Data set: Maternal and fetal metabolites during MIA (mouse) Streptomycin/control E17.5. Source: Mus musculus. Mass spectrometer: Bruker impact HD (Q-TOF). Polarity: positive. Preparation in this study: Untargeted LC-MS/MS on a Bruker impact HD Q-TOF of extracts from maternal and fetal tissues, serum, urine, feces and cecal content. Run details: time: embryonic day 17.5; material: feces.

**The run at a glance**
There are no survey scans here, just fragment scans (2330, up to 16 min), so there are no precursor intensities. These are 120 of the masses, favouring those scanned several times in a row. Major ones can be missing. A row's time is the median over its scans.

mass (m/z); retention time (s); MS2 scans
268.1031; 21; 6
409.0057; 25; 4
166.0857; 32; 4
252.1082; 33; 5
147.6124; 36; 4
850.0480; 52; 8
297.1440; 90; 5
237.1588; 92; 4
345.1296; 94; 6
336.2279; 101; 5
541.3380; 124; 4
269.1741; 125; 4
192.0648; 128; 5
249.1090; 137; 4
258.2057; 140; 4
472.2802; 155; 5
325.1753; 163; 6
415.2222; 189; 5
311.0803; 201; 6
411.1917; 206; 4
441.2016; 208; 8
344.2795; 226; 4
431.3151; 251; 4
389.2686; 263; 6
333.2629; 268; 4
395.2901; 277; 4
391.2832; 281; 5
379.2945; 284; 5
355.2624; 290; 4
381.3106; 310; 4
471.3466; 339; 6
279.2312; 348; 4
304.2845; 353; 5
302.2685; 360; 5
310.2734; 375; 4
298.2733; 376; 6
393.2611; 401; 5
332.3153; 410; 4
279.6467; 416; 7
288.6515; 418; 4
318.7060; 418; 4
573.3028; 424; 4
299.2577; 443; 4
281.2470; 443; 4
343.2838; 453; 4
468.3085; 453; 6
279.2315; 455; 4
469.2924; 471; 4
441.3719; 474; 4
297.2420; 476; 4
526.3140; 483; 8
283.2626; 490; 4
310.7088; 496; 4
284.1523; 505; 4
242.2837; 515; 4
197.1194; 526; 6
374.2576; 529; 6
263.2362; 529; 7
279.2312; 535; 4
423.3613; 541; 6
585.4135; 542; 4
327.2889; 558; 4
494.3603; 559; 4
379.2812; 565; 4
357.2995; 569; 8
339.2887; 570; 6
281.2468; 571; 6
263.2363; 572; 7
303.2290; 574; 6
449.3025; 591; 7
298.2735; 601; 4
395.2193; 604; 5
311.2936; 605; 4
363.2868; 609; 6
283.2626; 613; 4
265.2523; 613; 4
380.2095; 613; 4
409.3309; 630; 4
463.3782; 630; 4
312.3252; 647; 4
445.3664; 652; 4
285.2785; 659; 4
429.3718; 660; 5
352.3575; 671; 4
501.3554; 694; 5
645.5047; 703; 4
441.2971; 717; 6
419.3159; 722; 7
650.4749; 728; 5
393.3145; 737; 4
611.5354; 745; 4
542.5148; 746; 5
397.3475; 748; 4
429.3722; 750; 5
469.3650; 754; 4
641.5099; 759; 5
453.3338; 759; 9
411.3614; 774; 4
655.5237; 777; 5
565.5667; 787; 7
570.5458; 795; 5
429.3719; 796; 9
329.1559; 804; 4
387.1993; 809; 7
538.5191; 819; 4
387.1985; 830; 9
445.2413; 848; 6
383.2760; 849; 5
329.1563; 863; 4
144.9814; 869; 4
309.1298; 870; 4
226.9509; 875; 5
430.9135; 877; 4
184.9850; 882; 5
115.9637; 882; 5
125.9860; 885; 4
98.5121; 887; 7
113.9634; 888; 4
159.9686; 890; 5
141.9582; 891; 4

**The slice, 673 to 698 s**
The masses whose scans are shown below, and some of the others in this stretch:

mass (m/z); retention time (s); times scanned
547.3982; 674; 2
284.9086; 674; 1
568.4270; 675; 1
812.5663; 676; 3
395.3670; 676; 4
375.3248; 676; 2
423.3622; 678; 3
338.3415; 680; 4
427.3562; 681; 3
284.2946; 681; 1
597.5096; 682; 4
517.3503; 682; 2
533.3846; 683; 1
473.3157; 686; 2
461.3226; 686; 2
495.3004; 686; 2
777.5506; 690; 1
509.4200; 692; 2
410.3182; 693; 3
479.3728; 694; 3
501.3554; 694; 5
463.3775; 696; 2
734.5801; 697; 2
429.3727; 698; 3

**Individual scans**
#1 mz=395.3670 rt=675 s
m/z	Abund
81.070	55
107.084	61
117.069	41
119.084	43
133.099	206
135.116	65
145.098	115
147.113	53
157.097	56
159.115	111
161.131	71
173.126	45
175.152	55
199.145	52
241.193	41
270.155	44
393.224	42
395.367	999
Tentative composition C29H47+.

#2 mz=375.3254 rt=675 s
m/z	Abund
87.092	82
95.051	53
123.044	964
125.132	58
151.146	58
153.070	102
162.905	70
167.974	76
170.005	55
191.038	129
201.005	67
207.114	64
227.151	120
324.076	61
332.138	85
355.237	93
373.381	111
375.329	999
By mass alone: 153.070 C12H9+, 125.132 C9H17+, 123.044 C7H7O2+, 87.092 C4H11N2+. Formula: undetermined. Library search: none.

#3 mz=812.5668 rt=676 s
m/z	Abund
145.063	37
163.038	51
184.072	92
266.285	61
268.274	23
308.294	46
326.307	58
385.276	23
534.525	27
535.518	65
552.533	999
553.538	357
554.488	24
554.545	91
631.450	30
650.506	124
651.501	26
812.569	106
C41H83NO12P+; most likely C41H82NO12P as [M+H]+. No structure assigned.
Peaks:
- 163.038: C9H7O3+
- 308.294: C20H38NO+
- 552.533: C35H70NO3+
- 812.569: C41H83NO12P+ (precursor)

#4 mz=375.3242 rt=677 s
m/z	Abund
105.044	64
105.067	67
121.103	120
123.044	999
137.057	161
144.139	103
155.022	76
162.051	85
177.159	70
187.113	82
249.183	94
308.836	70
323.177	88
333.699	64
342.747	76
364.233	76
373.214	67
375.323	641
By mass alone: 144.139 C8H18NO+, 123.044 C7H7O2+, 105.044 C6H5N2+. Formula: undetermined. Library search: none.

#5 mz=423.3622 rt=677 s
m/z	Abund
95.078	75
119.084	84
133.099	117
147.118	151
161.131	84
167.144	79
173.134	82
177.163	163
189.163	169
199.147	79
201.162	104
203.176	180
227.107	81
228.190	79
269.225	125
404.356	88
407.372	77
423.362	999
Tentative composition C30H47O+. A better scan would help confirm this.

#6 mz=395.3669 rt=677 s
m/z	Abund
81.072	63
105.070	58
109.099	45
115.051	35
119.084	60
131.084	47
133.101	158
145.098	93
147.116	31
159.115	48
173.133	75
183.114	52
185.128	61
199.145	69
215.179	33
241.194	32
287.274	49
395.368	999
Tentative composition C29H47+.

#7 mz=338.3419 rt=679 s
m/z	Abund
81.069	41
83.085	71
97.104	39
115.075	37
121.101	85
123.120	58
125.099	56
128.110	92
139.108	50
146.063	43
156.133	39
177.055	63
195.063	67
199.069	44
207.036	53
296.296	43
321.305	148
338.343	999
Tentative composition C22H44NO+. A better scan would help confirm this.

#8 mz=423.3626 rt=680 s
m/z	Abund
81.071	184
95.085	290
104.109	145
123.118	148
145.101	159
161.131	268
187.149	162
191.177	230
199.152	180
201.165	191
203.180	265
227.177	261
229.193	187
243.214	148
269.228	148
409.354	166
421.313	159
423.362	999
Tentative composition C30H47O+. A better scan would help confirm this.

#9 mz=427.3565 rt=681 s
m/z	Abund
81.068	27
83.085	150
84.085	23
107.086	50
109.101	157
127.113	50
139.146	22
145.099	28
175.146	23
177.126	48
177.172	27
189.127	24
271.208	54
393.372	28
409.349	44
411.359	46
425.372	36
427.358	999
Ion formula C29H47O2+; adduct and structure open.

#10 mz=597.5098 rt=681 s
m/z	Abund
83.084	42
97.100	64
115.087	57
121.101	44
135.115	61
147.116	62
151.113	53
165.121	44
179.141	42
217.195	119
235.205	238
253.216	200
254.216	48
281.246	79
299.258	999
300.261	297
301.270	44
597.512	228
Tentative composition C36H69O6+.
Peaks:
- 83.084: C6H11+
- 97.100: C7H13+
- 121.101: C9H13+
- 147.116: C11H15+
- 217.195: C16H25+
- 235.205: C16H27O+
- 253.216: C16H29O2+
- 281.246: C18H33O2+
- 299.258: C18H35O3+
- 597.512: C36H69O6+ (precursor)

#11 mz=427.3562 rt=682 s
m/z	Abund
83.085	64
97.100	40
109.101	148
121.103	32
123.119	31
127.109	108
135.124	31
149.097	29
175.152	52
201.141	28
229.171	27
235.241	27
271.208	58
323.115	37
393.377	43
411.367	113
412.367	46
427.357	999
Ion formula C29H47O2+; adduct and structure open.

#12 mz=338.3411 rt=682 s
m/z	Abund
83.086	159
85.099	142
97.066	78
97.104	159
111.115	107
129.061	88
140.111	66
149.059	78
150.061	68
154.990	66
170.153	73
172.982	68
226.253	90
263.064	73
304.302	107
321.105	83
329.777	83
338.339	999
Tentative composition C22H44NO+.

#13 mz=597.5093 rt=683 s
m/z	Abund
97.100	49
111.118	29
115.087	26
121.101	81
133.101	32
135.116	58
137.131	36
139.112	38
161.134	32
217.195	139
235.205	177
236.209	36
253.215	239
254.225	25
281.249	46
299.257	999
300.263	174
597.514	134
Tentative composition C36H69O6+.
Peaks:
- 97.100: C7H13+
- 121.101: C9H13+
- 135.116: C10H15+
- 217.195: C16H25+
- 235.205: C16H27O+
- 253.215: C16H29O2+
- 299.257: C18H35O3+
- 597.514: C36H69O6+ (precursor)

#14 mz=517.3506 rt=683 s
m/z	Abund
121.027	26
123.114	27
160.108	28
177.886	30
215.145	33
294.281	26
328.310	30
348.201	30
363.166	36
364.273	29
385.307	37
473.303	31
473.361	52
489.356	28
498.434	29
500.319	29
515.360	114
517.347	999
Precursor loses CO to 489.356, CO2 to 473.361, C5H8O4 to 385.307. Formula: undetermined. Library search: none.

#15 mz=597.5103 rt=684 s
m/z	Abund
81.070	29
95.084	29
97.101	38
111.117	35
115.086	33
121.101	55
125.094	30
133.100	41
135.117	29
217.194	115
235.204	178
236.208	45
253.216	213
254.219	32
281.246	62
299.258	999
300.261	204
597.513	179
Tentative composition C36H69O6+.
Peaks:
- 121.101: C9H13+
- 133.100: C10H13+
- 217.194: C16H25+
- 235.204: C16H27O+
- 253.216: C16H29O2+
- 281.246: C18H33O2+
- 299.258: C18H35O3+
- 597.513: C36H69O6+ (precursor)

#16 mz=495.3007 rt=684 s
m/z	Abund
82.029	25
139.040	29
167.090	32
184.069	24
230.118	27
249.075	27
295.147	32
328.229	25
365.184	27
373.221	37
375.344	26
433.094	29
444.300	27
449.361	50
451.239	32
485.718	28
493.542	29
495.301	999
Tentative composition C29H45NaO3P+. This ion alone may not settle the call.

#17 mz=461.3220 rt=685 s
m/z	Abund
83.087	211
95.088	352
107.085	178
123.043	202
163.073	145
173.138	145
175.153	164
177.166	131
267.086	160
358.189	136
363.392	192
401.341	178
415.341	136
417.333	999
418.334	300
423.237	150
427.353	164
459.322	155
Precursor loses CO2 to 417.333. By mass alone: 173.138 C7H17N4O+, 107.085 C8H11+. Formula: undetermined. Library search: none.

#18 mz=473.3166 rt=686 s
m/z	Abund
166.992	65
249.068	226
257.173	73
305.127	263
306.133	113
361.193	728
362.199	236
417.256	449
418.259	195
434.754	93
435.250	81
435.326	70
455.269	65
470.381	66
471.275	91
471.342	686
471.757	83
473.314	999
Ion formula C29H46O3P+; adduct and structure open. A better scan would help confirm this.

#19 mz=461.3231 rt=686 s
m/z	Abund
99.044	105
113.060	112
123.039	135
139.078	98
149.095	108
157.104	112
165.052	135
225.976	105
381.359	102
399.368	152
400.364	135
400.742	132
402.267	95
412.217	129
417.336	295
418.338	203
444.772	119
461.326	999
By mass alone: 113.060 C6H9O2+, 99.044 C5H7O2+. Formula: undetermined. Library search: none.

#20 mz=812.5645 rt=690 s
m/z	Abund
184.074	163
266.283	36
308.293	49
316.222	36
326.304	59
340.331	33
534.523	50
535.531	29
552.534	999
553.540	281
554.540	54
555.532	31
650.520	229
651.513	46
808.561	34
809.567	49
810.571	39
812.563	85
C41H83NO12P+; most likely C41H82NO12P as [M+H]+. No structure assigned.
Peaks:
- 308.293: C20H38NO+
- 326.304: C20H40NO2+
- 534.523: C35H68NO2+
- 552.534: C35H70NO3+
- 650.520: C35H72NO9+
- 651.513: C39H72O5P+
- 812.563: C41H83NO12P+ (precursor)

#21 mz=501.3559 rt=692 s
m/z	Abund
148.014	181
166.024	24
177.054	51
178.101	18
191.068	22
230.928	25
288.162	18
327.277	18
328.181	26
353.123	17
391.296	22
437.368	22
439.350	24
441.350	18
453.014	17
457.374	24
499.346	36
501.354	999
Tentative composition C29H50NaO5+. This ion alone may not settle the call.
Peaks:
- 177.054: C10H9O3+
- 191.068: C9H12NaO3+
- 501.354: C29H50NaO5+ (precursor)

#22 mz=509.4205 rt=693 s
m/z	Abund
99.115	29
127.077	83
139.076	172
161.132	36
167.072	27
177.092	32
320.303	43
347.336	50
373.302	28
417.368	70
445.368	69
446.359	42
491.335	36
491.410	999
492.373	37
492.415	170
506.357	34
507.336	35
Tentative composition C31H57O5+. A better scan would help confirm this.
Peaks:
- 139.076: C8H11O2+
- 445.368: C29H49O3+
- 491.410: C31H55O4+ (H2O lost)

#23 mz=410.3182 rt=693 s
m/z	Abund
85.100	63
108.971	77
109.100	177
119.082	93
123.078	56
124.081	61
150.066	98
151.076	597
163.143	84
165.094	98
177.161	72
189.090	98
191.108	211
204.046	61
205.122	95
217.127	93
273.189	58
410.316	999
By mass alone: 119.082 C4H11N2O2+, 109.100 C8H13+, 85.100 C6H13+. Formula: undetermined. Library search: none.

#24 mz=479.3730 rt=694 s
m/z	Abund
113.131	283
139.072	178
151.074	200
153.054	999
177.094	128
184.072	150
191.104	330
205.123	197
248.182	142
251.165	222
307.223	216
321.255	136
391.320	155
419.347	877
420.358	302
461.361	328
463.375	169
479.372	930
Tentative composition C29H51O5+.

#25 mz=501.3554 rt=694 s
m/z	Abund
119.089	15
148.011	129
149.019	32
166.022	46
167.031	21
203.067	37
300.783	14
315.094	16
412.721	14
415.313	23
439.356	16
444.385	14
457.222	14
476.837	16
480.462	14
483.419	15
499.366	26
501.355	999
Tentative composition C29H50NaO5+. This ion alone may not settle the call.

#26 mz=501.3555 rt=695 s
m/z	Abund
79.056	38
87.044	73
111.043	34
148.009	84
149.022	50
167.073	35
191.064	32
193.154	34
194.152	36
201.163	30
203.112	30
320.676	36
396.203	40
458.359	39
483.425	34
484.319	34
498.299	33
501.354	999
Tentative composition C29H50NaO5+. This ion alone may not settle the call.

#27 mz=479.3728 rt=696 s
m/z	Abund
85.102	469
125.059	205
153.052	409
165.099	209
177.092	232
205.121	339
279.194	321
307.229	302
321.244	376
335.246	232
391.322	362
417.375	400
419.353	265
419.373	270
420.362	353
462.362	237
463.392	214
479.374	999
Tentative composition C29H51O5+. A better scan would help confirm this.

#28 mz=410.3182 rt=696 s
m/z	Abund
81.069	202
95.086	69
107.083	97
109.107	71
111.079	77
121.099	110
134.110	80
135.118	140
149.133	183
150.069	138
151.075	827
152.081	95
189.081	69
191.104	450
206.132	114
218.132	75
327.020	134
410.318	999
By mass alone: 95.086 C7H11+, 81.069 C6H9+. Formula: undetermined. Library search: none.

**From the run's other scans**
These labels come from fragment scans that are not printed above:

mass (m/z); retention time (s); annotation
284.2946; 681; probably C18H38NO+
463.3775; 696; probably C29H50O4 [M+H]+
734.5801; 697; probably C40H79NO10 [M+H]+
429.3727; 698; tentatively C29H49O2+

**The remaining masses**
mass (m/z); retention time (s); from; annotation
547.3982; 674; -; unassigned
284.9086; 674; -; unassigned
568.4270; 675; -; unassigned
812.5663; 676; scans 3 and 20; probably C41H82NO12P [M+H]+
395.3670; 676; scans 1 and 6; tentatively C29H47+
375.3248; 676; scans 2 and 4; unassigned
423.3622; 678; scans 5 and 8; tentatively C30H47O+
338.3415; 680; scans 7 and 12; tentatively C22H44NO+
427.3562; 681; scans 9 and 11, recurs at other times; probably C29H47O2+ (perhaps background, or a peak's tail)
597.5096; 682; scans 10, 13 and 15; tentatively C36H69O6+
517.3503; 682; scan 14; unassigned
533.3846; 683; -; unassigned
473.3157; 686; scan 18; probably C29H46O3P+
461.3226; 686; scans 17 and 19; unassigned
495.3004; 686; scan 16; tentatively C29H45NaO3P+
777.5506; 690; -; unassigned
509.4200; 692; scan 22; tentatively C31H57O5+
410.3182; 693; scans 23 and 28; unassigned
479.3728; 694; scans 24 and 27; tentatively C29H51O5+
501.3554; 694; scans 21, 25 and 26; tentatively C29H50NaO5+